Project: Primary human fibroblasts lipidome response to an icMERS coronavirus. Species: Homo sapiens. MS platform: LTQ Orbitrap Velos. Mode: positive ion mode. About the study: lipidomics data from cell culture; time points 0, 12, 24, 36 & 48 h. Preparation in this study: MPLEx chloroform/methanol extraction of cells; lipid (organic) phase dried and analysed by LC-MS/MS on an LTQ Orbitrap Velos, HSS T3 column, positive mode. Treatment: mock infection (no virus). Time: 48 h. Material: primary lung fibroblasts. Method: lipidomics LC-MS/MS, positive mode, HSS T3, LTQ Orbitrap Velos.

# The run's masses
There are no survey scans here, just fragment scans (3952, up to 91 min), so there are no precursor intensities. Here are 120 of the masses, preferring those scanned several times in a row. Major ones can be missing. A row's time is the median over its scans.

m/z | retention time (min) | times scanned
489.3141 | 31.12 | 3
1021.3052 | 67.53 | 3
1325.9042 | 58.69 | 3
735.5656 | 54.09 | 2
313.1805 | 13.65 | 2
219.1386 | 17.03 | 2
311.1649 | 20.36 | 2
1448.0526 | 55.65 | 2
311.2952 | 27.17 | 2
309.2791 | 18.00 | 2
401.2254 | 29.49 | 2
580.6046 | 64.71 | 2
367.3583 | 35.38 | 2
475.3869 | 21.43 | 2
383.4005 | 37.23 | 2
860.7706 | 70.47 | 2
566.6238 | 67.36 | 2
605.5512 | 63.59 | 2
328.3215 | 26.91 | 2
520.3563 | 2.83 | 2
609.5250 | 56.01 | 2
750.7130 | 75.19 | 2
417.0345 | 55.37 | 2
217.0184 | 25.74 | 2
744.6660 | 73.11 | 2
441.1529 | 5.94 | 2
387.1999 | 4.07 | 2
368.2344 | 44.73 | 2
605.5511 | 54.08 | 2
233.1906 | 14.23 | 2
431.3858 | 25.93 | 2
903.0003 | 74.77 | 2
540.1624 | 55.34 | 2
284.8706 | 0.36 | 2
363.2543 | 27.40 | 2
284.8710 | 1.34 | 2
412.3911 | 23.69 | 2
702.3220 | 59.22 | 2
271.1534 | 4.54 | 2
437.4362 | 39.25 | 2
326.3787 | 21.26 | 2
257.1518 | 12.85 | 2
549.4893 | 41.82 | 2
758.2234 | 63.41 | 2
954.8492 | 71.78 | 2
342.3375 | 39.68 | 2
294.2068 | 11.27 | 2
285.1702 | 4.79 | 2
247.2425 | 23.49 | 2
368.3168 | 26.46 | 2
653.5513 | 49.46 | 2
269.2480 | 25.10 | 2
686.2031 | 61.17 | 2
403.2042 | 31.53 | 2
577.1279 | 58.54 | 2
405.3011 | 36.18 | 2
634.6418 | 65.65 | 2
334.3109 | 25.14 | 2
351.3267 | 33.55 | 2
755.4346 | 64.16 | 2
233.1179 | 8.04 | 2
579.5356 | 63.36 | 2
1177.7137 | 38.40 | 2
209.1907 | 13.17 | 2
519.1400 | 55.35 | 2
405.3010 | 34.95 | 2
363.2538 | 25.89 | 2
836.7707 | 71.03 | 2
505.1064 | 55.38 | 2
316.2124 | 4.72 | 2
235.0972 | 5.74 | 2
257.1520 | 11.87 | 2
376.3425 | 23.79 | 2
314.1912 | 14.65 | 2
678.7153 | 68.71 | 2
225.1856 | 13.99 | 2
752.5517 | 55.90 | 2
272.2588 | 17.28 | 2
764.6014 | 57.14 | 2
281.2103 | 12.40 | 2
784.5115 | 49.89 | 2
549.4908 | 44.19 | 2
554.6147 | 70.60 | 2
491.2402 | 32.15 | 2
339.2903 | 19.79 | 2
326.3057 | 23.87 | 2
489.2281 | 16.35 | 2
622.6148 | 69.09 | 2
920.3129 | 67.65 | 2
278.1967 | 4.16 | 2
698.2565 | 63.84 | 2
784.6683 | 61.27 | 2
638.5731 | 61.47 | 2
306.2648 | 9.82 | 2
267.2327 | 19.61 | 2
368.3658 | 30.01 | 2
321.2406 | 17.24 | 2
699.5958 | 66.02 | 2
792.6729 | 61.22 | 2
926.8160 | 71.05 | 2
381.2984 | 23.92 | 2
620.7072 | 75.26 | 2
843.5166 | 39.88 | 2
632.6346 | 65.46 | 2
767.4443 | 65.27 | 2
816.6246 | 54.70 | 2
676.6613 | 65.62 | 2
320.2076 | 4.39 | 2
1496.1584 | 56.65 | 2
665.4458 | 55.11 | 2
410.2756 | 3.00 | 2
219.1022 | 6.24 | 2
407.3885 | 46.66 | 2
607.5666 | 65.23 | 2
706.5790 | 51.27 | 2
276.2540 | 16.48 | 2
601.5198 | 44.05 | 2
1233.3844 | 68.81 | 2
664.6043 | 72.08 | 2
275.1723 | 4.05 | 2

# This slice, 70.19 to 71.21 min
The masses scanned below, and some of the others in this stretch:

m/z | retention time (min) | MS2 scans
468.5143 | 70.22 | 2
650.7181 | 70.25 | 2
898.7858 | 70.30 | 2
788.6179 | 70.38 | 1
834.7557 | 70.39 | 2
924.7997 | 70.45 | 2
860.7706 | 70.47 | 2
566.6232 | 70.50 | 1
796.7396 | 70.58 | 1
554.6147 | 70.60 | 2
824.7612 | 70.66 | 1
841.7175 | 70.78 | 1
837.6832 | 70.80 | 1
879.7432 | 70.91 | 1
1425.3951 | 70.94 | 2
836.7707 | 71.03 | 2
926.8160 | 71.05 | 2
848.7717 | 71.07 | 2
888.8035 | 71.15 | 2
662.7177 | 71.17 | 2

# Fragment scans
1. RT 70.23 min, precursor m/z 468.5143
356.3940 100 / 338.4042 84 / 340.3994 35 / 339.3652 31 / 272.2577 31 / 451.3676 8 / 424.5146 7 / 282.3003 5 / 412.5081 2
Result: The ion is C31H66NO+. This scan alone may not settle the call. Some main peaks are unassigned, so the spectrum may be mixed.

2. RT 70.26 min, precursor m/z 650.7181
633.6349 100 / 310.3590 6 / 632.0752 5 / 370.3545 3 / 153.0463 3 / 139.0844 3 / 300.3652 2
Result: Reads as inorganic or metal-containing ion. This scan alone may not settle the call. Estimated probability 0.77.

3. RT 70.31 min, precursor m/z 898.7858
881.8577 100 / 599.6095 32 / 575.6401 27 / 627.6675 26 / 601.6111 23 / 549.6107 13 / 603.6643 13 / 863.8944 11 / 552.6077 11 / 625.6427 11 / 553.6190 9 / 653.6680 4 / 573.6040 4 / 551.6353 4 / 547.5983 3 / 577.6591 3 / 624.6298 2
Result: Ion formula probably C57H104NO6+.

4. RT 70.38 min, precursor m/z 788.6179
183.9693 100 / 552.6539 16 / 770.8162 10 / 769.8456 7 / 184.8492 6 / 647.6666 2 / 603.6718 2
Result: Ion formula probably C44H87NO8P+. This scan alone may not settle the call. Some main peaks are unassigned, so the spectrum may be mixed.

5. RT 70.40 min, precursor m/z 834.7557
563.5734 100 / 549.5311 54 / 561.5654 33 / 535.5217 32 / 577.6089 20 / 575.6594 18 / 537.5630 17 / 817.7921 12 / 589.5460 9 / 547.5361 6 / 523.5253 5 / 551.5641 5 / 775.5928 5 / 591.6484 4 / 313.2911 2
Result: Ion formula probably C52H100NO6+.

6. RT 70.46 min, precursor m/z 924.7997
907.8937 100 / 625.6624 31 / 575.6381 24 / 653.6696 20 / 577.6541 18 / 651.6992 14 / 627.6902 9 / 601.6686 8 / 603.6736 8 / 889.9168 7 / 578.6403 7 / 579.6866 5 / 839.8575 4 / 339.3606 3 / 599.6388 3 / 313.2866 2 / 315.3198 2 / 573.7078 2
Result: The ion is C59H106NO6+. This scan alone may not settle the call.

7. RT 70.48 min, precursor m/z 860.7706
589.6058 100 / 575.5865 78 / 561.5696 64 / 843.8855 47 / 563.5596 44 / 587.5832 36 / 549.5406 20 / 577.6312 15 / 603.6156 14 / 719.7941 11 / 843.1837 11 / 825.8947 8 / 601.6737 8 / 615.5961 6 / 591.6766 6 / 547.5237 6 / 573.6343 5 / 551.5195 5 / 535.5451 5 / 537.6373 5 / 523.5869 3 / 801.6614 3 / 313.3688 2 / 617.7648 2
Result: Ion formula probably C54H102NO6+. This scan alone may not settle the call.

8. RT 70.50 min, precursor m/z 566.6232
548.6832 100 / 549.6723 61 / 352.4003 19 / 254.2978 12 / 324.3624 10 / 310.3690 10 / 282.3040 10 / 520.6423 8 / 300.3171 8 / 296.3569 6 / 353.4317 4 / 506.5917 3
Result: The ion is C38H80NO+. This scan alone may not settle the call.

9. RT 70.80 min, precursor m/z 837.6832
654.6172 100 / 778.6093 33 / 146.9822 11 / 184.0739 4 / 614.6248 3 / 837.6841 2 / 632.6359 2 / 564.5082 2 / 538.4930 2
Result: Probably SM 42:1;O2, C47H95N2O6P, as [M+Na]+. Estimated probability 0.82.
Peak formulas, by exact mass:
- 146.9822 C2H5NaO4P+
- 778.6093 C44H86NNaO6P+ (loss of C3H9N)
- 837.6841 precursor

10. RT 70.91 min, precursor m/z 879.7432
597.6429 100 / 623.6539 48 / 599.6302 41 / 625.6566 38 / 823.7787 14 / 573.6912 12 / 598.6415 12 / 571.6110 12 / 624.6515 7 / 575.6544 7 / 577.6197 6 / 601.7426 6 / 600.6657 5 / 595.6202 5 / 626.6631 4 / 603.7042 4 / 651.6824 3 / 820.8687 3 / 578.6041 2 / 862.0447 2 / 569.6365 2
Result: The ion is C55H100NaO6+. This scan alone may not settle the call.

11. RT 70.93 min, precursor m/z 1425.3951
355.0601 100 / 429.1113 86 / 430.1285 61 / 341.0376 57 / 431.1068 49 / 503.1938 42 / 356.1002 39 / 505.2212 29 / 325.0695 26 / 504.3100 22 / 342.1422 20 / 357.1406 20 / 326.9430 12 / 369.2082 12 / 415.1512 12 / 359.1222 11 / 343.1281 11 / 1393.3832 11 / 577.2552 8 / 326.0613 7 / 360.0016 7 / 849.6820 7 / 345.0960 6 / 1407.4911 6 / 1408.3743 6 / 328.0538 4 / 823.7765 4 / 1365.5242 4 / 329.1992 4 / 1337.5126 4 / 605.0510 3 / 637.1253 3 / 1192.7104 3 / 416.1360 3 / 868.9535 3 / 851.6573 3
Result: Reads as siloxane background ion. This scan alone may not settle the call. Estimated probability 0.93.

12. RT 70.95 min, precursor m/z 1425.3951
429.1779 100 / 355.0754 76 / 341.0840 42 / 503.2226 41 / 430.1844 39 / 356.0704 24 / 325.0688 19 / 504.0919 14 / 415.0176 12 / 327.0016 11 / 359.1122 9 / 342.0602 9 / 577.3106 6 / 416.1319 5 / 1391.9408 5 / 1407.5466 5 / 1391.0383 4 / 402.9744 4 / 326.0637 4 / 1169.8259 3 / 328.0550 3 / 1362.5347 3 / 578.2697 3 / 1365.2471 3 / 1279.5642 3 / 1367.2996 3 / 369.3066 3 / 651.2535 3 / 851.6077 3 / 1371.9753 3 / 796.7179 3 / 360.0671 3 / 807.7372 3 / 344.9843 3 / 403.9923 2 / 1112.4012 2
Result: Reads as siloxane background ion. This scan alone may not settle the call. Estimated probability 0.93.

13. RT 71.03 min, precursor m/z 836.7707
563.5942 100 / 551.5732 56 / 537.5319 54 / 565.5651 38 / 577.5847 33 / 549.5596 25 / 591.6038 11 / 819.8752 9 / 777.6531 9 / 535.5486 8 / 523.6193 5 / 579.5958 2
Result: The ion is C52H102NO6+. This scan alone may not settle the call.

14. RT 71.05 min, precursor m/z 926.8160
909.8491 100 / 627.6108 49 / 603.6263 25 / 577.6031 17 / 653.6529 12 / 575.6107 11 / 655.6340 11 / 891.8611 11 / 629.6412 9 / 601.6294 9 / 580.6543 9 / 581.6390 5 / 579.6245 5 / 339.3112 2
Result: Ion formula probably C59H108NO6+.

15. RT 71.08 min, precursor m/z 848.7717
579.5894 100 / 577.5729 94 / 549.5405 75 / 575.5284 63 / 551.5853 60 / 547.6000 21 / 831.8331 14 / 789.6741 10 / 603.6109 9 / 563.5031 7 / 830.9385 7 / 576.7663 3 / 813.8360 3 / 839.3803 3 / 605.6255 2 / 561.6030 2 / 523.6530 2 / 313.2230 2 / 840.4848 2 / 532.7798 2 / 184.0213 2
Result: Ion formula probably C53H102NO6+.

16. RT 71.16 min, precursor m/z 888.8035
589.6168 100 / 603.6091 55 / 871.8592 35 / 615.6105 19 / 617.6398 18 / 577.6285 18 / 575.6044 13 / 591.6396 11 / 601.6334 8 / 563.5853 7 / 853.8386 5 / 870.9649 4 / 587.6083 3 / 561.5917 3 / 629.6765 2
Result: The ion is C56H106NO6+. Estimated probability 0.98. Likely class: Glycerolipids. This scan alone may not settle the call.
Peak formulas, by exact mass:
- 577.6285 C40H81O+
- 603.6091 C41H79O2+
- 615.6105 C42H79O2+

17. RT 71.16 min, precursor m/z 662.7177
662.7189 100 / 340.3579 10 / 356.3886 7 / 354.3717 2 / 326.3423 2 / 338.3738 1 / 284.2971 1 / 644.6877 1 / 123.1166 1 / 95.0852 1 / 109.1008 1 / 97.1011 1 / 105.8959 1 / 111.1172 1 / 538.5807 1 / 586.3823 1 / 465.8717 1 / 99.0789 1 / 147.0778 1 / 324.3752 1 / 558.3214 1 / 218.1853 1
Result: Ion formula probably C45H92NO+. Estimated probability 0.67.
Peak formulas, by exact mass:
- 95.0852 C7H11+
- 97.1011 C7H13+
- 109.1008 C8H13+
- 111.1172 C8H15+
- 123.1166 C9H15+
- 326.3423 C21H44NO+
- 340.3579 C22H46NO+
- 356.3886 C23H50NO+
- 662.7189 precursor
Possible structures for C45H91NO [M+H]+ (probability):
- CCCCCCCCCCCCCCCCCCCCCCCNC(=O)CCCCCCCCCCCCCCCCCCCCC (in silico), p=17%
- something else, p=83%

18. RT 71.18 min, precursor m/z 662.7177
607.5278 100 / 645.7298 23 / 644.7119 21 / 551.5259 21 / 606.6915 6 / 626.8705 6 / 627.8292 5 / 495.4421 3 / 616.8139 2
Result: Reads as inorganic or metal-containing ion. Estimated probability 0.65.

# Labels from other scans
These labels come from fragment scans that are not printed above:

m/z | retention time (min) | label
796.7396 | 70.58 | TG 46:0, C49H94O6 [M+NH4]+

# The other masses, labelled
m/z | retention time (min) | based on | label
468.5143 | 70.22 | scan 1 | probably C31H66NO+ (the spectrum may be mixed)
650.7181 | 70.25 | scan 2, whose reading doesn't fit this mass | no label
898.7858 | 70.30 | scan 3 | tentatively C57H104NO6+
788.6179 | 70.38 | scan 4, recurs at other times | tentatively C44H87NO8P+ (the spectrum may be mixed) (perhaps background, or a peak's tail)
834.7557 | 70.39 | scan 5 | tentatively C52H100NO6+
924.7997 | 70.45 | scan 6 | probably C59H106NO6+
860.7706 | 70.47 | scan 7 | tentatively C54H102NO6+
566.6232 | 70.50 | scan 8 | probably C38H80NO+
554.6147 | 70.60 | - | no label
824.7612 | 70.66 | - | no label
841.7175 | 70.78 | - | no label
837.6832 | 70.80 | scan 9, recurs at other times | likely SM 42:1;O2, C47H95N2O6P [M+Na]+ (perhaps background, or a peak's tail)
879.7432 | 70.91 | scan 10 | probably C55H100NaO6+
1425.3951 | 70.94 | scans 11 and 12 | probably a siloxane background ion
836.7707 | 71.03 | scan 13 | probably C52H102NO6+
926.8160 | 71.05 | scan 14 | tentatively C59H108NO6+
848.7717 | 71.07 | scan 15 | tentatively C53H102NO6+
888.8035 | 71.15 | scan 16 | probably C56H106NO6+
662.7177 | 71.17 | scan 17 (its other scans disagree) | tentatively C45H92NO+